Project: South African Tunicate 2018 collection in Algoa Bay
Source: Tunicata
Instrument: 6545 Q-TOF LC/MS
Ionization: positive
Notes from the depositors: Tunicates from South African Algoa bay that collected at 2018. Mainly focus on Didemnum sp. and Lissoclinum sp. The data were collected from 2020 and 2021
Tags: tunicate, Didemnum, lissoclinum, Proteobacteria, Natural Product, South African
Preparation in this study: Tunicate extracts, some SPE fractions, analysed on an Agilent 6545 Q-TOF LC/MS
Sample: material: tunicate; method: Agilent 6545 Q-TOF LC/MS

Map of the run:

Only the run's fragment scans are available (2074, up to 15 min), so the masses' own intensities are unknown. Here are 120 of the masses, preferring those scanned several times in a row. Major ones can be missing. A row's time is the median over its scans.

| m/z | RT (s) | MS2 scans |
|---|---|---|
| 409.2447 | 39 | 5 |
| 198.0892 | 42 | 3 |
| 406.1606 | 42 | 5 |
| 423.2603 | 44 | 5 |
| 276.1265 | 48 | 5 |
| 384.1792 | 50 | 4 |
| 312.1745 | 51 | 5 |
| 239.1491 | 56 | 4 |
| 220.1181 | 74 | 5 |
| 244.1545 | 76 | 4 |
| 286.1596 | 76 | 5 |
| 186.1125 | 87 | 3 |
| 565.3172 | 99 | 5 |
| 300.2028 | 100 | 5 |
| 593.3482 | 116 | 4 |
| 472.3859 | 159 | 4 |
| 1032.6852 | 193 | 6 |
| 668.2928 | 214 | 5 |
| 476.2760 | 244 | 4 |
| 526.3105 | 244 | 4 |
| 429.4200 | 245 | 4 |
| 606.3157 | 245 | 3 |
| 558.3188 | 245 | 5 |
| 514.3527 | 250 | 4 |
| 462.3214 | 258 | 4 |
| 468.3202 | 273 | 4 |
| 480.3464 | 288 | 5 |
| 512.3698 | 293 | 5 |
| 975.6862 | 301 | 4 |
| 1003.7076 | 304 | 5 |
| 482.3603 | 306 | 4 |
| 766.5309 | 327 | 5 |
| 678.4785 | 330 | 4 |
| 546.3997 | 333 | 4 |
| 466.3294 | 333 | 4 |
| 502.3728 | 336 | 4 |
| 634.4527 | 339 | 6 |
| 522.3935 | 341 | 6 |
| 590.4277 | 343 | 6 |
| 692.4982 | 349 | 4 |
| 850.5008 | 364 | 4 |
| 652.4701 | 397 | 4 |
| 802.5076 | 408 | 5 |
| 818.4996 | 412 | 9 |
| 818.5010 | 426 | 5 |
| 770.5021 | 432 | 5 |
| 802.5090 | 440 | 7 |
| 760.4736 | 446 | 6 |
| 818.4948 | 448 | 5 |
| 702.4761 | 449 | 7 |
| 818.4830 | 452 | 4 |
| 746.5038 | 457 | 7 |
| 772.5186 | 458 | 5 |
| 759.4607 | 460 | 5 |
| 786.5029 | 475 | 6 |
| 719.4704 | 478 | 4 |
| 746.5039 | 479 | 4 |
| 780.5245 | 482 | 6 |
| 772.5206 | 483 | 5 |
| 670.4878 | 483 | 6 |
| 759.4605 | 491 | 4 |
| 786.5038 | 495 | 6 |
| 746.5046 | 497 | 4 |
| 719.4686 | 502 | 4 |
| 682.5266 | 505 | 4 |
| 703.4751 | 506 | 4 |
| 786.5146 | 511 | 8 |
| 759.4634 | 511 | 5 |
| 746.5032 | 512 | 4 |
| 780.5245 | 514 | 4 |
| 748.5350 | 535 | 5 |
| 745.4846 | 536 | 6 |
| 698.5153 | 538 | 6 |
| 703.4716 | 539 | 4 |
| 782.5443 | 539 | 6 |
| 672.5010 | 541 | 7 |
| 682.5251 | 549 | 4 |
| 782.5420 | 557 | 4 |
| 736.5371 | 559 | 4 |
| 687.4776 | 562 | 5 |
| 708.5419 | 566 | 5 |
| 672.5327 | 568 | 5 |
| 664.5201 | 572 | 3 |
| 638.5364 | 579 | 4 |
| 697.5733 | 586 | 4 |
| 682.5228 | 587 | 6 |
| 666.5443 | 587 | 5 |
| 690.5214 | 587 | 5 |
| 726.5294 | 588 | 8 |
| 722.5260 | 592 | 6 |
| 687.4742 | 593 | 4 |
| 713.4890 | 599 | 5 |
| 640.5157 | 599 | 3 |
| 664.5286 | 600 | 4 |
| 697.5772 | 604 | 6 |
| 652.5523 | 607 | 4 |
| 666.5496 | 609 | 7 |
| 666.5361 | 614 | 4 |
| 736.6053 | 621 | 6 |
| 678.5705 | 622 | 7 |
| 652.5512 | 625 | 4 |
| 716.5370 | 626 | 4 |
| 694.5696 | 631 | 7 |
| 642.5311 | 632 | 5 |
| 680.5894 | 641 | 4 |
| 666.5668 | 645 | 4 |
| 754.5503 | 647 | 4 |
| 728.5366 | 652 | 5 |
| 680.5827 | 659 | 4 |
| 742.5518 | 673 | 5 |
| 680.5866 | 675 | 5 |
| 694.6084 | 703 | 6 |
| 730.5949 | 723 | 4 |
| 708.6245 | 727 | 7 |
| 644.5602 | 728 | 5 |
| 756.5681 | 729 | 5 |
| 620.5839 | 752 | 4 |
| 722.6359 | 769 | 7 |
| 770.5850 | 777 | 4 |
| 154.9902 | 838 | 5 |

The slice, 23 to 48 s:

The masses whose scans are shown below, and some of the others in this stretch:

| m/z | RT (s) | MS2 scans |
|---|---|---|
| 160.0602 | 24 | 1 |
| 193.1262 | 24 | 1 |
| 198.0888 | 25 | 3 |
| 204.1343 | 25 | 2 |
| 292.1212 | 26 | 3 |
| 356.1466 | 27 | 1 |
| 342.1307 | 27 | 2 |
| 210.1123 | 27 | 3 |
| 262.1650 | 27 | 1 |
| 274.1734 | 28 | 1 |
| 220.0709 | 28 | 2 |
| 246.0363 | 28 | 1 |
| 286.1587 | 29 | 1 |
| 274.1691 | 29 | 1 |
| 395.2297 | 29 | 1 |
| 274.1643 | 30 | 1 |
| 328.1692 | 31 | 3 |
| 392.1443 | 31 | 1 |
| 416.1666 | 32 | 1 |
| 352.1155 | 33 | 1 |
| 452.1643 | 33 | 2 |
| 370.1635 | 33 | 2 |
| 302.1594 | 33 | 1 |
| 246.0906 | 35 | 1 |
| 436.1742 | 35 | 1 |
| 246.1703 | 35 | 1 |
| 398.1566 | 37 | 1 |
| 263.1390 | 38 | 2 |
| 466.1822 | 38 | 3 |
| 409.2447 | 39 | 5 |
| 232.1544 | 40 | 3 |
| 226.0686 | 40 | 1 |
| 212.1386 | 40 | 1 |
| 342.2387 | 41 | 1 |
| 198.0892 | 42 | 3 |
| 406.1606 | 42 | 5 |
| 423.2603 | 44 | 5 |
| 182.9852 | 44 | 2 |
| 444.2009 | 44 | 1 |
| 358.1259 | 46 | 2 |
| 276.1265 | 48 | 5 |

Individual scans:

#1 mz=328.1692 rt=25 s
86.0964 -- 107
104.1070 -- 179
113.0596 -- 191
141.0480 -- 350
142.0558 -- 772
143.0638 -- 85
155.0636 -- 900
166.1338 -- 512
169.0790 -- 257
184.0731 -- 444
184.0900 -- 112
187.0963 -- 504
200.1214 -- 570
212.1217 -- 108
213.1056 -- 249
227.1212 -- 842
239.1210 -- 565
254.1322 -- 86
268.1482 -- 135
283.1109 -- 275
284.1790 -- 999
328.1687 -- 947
Neutral losses: CO2 to 284.1790, C2H7N to 283.1109, C2H4O2 to 268.1482. By mass alone: 104.1070 C5H14NO+, 86.0964 C5H12N+. Possible markers: 104.1070 (choline). Ranked ion formulas (unconfirmed): C15H26N3O3S+, score 0.22.

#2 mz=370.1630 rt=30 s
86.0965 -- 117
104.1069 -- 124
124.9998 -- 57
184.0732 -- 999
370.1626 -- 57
Tentatively the lipid LPC 6:1;O (C14H28NO8P, [M+H]+). Estimated probability 0.85.
Annotated peaks:
- 86.0965 C5H12N+
- 104.1069 C5H14NO+
- 124.9998 C2H6O4P+
- 370.1626 C14H29NO8P+ (precursor)

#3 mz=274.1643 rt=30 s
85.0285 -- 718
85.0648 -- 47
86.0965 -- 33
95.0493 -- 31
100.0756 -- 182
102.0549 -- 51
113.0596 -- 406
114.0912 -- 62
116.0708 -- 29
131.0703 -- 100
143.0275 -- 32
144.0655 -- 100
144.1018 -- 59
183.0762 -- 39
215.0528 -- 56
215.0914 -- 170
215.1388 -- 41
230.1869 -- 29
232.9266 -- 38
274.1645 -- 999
acylcarnitine; CAR 6:1;O; C13H23NO5; [M+H]+. Only the carbons, unsaturation and extra oxygens of the chain are known.
Annotated peaks:
- 85.0285 C4H5O2+
- 85.0648 C5H9O+
- 86.0965 C5H12N+
- 95.0493 C6H7O+
- 100.0756 C5H10NO+
- 102.0549 C4H8NO2+
- 113.0596 C6H9O2+
- 114.0912 C6H12NO+
- 116.0708 C5H10NO2+
- 131.0703 C6H11O3+
- 144.0655 C6H10NO3+
- 144.1018 C7H14NO2+
- 215.0914 C10H15O5+ (C3H9N lost)
- 274.1645 C13H24NO5+ (precursor)

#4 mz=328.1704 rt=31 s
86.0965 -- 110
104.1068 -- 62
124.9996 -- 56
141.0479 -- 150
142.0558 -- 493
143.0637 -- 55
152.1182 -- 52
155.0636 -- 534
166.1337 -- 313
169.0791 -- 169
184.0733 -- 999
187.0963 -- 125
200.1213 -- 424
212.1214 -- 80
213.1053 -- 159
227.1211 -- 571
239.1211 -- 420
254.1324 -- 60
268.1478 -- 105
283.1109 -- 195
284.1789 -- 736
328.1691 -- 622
Neutral losses: C2H4O2 to 268.1478. By mass alone: 104.1068 C5H14NO+, 86.0965 C5H12N+.

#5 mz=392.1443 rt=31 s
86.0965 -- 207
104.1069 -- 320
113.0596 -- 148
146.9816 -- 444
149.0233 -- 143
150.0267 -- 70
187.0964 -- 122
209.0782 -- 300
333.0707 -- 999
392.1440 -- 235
Elutes with scan 2, and the two masses fit one molecule, C14H28NO8P, as [M+H]+ there and [M+Na]+ here. Tentatively the lipid LPC 6:1;O (C14H28NO8P, [M+Na]+). Estimated probability 0.73.
Annotated peaks:
- 86.0965 C5H12N+
- 104.1069 C5H14NO+
- 113.0596 C6H9O2+
- 146.9816 C2H5NaO4P+
- 149.0233 C8H5O3+
- 187.0964 C9H15O4+
- 209.0782 C9H14NaO4+
- 333.0707 C11H19NaO8P+ (C3H9N lost)
- 392.1440 C14H28NNaO8P+ (precursor)

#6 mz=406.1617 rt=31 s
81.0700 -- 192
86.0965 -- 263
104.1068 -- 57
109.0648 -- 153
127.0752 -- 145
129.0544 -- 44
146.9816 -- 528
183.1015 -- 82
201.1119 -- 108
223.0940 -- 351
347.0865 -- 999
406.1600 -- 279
Tentatively the lipid LPC 7:1;O (C15H30NO8P, [M+Na]+). Estimated probability 0.77.
Annotated peaks:
- 81.0700 C6H9+
- 86.0965 C5H12N+
- 104.1068 C5H14NO+
- 109.0648 C7H9O+
- 127.0752 C7H11O2+
- 129.0544 C6H9O3+
- 146.9816 C2H5NaO4P+
- 183.1015 C10H15O3+
- 201.1119 C10H17O4+
- 223.0940 C10H16NaO4+
- 347.0865 C12H21NaO8P+ (C3H9N lost)
- 406.1600 C15H30NNaO8P+ (precursor)

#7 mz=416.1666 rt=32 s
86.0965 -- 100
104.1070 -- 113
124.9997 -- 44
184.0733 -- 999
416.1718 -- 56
By mass alone: 104.1070 C5H14NO+, 86.0965 C5H12N+.

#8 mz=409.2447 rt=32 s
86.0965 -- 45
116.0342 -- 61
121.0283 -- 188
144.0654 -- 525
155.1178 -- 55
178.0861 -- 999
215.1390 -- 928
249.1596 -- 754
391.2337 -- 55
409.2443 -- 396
Likely formula C20H32N4O5 ([M+H]+, ion C20H33N4O5+). Estimated probability 0.99.
Annotated peaks:
- 86.0965 C5H12N+
- 116.0342 C4H6NO3+
- 121.0283 C7H5O2+
- 144.0654 C6H10NO3+
- 155.1178 C8H15N2O+
- 178.0861 C10H12NO2+
- 215.1390 C10H19N2O3+
- 249.1596 C14H21N2O2+
- 391.2337 C20H31N4O4+ (H2O lost)
- 409.2443 C20H33N4O5+ (precursor)

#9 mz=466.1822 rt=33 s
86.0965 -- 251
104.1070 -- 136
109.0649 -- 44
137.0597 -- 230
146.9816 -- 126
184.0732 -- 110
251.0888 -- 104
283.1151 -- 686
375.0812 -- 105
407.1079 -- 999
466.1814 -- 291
Tentatively the lipid LPC 9:1;O3 (C17H34NO10P, [M+Na]+). Estimated probability 0.77.
Annotated peaks:
- 86.0965 C5H12N+
- 104.1070 C5H14NO+
- 109.0649 C7H9O+
- 137.0597 C8H9O2+
- 146.9816 C2H5NaO4P+
- 283.1151 C12H20NaO6+
- 407.1079 C14H25NaO10P+ (C3H9N lost)
- 466.1814 C17H34NNaO10P+ (precursor)

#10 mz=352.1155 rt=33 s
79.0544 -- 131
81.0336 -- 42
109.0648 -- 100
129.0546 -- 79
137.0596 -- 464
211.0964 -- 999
Neutral losses: C2H8NO4P to 211.0964. By mass alone: 79.0544 C6H7+. Ranked ion formulas (unconfirmed): C20H18NO5+, score 0.10.

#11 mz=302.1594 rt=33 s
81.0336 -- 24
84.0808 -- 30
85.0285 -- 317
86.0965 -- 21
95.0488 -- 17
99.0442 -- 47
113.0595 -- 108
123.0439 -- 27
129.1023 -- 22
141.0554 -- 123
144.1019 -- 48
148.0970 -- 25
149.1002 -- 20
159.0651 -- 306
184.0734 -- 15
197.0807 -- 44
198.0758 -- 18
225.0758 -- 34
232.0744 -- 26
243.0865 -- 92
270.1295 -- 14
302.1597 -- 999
Lipid: CAR 7:2;O2 (C14H23NO6, [M+H]+).
Annotated peaks:
- 81.0336 C5H5O+
- 84.0808 C5H10N+
- 85.0285 C4H5O2+
- 86.0965 C5H12N+
- 95.0488 C6H7O+
- 99.0442 C5H7O2+
- 113.0595 C6H9O2+
- 123.0439 C7H7O2+
- 141.0554 C7H9O3+
- 144.1019 C7H14NO2+
- 148.0970 C6H14NO3+
- 159.0651 C7H11O4+
- 197.0807 C10H13O4+
- 198.0758 C9H12NO4+
- 225.0758 C11H13O5+
- 243.0865 C11H15O6+ (C3H9N lost)
- 302.1597 C14H24NO6+ (precursor)

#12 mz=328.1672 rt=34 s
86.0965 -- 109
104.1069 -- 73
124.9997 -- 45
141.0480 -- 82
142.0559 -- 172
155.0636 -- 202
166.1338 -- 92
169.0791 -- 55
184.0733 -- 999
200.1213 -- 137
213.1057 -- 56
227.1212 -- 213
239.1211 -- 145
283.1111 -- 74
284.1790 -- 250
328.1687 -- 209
By mass alone: 104.1069 C5H14NO+, 86.0965 C5H12N+.

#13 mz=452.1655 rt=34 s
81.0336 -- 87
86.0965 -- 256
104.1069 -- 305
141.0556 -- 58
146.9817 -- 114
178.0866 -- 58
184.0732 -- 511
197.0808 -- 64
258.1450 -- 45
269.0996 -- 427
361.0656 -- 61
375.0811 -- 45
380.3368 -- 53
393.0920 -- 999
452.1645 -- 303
Neutral losses: C3H9N to 393.0920. By mass alone: 104.1069 C5H14NO+, 86.0965 C5H12N+. Possible markers: 104.1069 (choline).

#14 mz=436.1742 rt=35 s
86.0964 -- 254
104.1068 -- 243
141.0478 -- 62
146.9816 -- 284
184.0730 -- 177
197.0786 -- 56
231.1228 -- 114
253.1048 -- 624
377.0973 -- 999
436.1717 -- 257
Tentatively the lipid LPC 8:1;O2 (C16H32NO9P, [M+Na]+). Estimated probability 0.80.
Annotated peaks:
- 86.0964 C5H12N+
- 104.1068 C5H14NO+
- 146.9816 C2H5NaO4P+
- 197.0786 C8H14NaO4+
- 231.1228 C11H19O5+
- 253.1048 C11H18NaO5+
- 377.0973 C13H23NaO9P+ (C3H9N lost)
- 436.1717 C16H32NNaO9P+ (precursor)

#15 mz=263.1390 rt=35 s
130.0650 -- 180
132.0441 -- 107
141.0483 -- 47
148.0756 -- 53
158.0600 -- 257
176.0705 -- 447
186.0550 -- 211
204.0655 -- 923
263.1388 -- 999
Composition C14H19N2O3+; not identified further. Estimated probability 1.00.
Annotated peaks:
- 130.0650 C9H8N+
- 132.0441 C8H6NO+
- 148.0756 C9H10NO+
- 158.0600 C10H8NO+
- 176.0705 C10H10NO2+ (C4H9NO lost)
- 186.0550 C11H8NO2+
- 204.0655 C11H10NO3+ (C3H9N lost)
- 263.1388 C14H19N2O3+ (precursor)

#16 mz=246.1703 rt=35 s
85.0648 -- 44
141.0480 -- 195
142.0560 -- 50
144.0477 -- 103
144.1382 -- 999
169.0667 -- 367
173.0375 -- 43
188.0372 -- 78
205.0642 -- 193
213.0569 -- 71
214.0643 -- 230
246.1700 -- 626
Best ion formula, uncertain: C12H24NO4+.

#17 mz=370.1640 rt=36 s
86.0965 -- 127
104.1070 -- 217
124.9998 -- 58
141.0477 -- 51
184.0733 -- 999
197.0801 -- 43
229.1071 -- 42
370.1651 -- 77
Tentatively the lipid LPC 6:1;O (C14H28NO8P, [M+H]+). Estimated probability 0.83.
Annotated peaks:
- 86.0965 C5H12N+
- 104.1070 C5H14NO+
- 124.9998 C2H6O4P+
- 197.0801 C10H13O4+
- 229.1071 C11H17O5+
- 370.1651 C14H29NO8P+ (precursor)

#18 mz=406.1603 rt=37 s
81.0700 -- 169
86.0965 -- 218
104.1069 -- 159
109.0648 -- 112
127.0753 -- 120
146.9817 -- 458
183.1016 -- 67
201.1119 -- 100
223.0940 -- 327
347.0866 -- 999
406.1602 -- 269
Tentatively the lipid LPC 7:1;O (C15H30NO8P, [M+Na]+). Estimated probability 0.77.
Annotated peaks:
- 81.0700 C6H9+
- 86.0965 C5H12N+
- 104.1069 C5H14NO+
- 109.0648 C7H9O+
- 127.0753 C7H11O2+
- 146.9817 C2H5NaO4P+
- 183.1016 C10H15O3+
- 201.1119 C10H17O4+
- 223.0940 C10H16NaO4+
- 347.0866 C12H21NaO8P+ (C3H9N lost)
- 406.1602 C15H30NNaO8P+ (precursor)

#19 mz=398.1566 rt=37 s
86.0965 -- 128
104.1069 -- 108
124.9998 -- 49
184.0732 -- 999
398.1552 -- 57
Tentatively the lipid LPC 7:2;O2 (C15H28NO9P, [M+H]+). Estimated probability 0.51.
Annotated peaks:
- 86.0965 C5H12N+
- 104.1069 C5H14NO+
- 124.9998 C2H6O4P+
- 398.1552 C15H29NO9P+ (precursor)

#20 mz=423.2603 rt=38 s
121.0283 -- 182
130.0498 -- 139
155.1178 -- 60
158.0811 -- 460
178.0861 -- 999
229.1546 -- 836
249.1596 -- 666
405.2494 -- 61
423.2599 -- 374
Likely formula C21H34N4O5 ([M+H]+, ion C21H35N4O5+). Estimated probability 0.94.
Annotated peaks:
- 121.0283 C7H5O2+
- 130.0498 C5H8NO3+
- 155.1178 C8H15N2O+
- 158.0811 C7H12NO3+
- 178.0861 C10H12NO2+
- 229.1546 C11H21N2O3+
- 249.1596 C14H21N2O2+
- 405.2494 C21H33N4O4+ (H2O lost)
- 423.2599 C21H35N4O5+ (precursor)
Ranked candidates for C21H34N4O5 [M+H]+:
- O=C(O)CCC(=O)NCCCNCCCCNCCCNC(=O)c1ccc(O)cc1 (in silico) 20%
- other 80%

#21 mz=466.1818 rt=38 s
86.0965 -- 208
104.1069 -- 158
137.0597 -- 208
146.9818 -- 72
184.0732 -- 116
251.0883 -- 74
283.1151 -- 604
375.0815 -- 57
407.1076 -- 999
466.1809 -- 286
Tentatively the lipid LPC 9:1;O3 (C17H34NO10P, [M+Na]+). Estimated probability 0.78.
Annotated peaks:
- 86.0965 C5H12N+
- 104.1069 C5H14NO+
- 137.0597 C8H9O2+
- 146.9818 C2H5NaO4P+
- 283.1151 C12H20NaO6+
- 407.1076 C14H25NaO10P+ (C3H9N lost)
- 466.1809 C17H34NNaO10P+ (precursor)

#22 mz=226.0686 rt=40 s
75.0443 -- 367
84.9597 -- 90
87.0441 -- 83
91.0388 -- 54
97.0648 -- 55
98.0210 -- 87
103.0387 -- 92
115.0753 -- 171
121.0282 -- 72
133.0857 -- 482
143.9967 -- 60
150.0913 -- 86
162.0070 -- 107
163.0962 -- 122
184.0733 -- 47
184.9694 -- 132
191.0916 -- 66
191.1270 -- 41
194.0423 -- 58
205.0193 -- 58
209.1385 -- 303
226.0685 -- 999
Neutral losses: CH4O to 194.0423. By mass alone: 103.0387 C4H7O3+, 91.0388 C3H7O3+, 87.0441 C4H7O2+, 75.0443 C3H7O2+.

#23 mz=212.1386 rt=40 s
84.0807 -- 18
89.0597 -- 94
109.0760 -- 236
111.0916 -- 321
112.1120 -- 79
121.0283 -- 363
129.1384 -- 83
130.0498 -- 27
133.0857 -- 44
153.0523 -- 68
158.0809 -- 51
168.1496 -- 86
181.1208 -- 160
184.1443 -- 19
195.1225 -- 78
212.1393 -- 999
Best ion formula, uncertain: C10H18N3O2+. This scan alone may not settle the call. Estimated probability 0.76.
Annotated peaks:
- 84.0807 C5H10N+
- 109.0760 C6H9N2+
- 111.0916 C6H11N2+
- 112.1120 C7H14N+
- 129.1384 C7H17N2+ (C3HNO2 lost)
- 168.1496 C9H18N3+ (CO2 lost)
- 181.1208 C9H15N3O+•
- 184.1443 C9H18N3O+ (CO lost)
- 212.1393 C10H18N3O2+ (precursor)

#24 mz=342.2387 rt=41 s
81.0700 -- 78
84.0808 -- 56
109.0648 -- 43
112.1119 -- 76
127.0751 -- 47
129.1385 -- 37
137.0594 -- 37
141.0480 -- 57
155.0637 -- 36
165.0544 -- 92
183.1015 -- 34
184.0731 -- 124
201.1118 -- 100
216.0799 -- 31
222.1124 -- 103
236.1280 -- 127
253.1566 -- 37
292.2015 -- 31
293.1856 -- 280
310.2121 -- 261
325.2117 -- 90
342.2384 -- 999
Ion C17H32N3O4+; neutral C17H31N3O4, RDBE 4; structure open.
Annotated peaks:
- 81.0700 C6H9+
- 84.0808 C5H10N+
- 109.0648 C7H9O+
- 112.1119 C7H14N+
- 127.0751 C7H11O2+
- 129.1385 C7H17N2+
- 137.0594 C8H9O2+
- 165.0544 C9H9O3+
- 183.1015 C10H15O3+
- 201.1118 C10H17O4+
- 292.2015 C16H26N3O2+
- 293.1856 C16H25N2O3+
- 310.2121 C16H28N3O3+ (CH4O lost)
- 325.2117 C17H29N2O4+ (NH3 lost)
- 342.2384 C17H32N3O4+ (precursor)

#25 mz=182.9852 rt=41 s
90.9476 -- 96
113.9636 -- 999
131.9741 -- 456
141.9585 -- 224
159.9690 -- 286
Likely inorganic or metal-containing ion. Estimated probability 0.80.

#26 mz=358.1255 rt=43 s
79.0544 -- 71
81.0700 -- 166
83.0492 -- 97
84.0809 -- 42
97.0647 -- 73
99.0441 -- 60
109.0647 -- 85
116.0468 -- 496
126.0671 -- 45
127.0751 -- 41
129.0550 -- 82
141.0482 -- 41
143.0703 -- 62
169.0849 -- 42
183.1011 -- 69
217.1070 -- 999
Neutral losses: C2H8NO4P to 217.1070. By mass alone: 129.0550 C6H9O3+, 81.0700 C6H9+, 79.0544 C6H7+. Ranked ion formulas (unconfirmed): C12H25NO9P+, score 0.43; C17H21NNaO6+, score 0.08.

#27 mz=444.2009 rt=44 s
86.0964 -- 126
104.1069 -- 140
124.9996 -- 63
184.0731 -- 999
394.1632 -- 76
Tentatively the lipid LPC 9:1;O3 (C17H34NO10P, [M+H]+). Another ion of the same compound would help confirm this. Estimated probability 0.70.
Annotated peaks:
- 86.0964 C5H12N+
- 104.1069 C5H14NO+
- 124.9996 C2H6O4P+
- 394.1632 C16H29NO8P+

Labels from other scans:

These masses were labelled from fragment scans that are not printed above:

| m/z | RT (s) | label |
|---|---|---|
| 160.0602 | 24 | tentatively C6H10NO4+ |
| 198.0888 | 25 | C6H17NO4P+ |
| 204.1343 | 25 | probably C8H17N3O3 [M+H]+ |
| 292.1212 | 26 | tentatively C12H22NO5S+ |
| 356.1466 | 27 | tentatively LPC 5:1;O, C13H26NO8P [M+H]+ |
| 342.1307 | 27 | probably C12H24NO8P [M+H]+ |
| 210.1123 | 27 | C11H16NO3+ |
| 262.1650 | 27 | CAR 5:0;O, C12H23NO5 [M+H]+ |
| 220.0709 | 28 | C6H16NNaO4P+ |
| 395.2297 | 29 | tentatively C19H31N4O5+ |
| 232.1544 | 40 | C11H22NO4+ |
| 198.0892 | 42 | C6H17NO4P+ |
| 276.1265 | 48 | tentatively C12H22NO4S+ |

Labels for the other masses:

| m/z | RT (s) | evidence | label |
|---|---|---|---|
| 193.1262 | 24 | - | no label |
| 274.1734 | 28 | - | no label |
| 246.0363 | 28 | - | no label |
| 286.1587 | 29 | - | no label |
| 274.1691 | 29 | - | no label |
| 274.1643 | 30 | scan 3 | CAR 6:1;O, C13H23NO5 [M+H]+ |
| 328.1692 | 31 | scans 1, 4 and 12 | no label |
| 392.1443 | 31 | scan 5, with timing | probably [M+Na]+ of the molecule that gives 370.1635 (tentatively LPC 6:1;O) |
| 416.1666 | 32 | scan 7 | no label |
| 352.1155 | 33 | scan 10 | no label |
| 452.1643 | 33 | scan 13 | no label |
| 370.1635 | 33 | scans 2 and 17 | tentatively LPC 6:1;O, C14H28NO8P [M+H]+ |
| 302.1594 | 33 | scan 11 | CAR 7:2;O2, C14H23NO6 [M+H]+ |
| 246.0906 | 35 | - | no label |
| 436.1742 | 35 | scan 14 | tentatively LPC 8:1;O2, C16H32NO9P [M+Na]+ |
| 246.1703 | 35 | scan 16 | tentatively C12H24NO4+ |
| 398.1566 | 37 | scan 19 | tentatively LPC 7:2;O2, C15H28NO9P [M+H]+ |
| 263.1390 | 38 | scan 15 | C14H19N2O3+ |
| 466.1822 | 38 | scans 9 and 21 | tentatively LPC 9:1;O3, C17H34NO10P [M+Na]+ |
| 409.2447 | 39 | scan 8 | probably C20H32N4O5 [M+H]+ |
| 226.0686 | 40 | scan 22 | no label |
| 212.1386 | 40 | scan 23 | tentatively C10H18N3O2+ |
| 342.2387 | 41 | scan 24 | C17H32N3O4+ |
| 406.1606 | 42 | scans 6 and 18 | tentatively LPC 7:1;O, C15H30NO8P [M+Na]+ |
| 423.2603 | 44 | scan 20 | probably C21H34N4O5 [M+H]+ |
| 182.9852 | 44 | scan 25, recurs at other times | probably an inorganic or metal-containing ion (perhaps background, or a peak's tail) |
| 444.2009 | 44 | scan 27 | tentatively LPC 9:1;O3, C17H34NO10P [M+H]+ |
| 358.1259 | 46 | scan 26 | no label |

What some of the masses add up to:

- At 33 s, 2 masses probably come from one molecule, tentatively LPC 6:1;O (C14H28NO8P): 370.1635 [M+H]+ and 392.1443 [M+Na]+.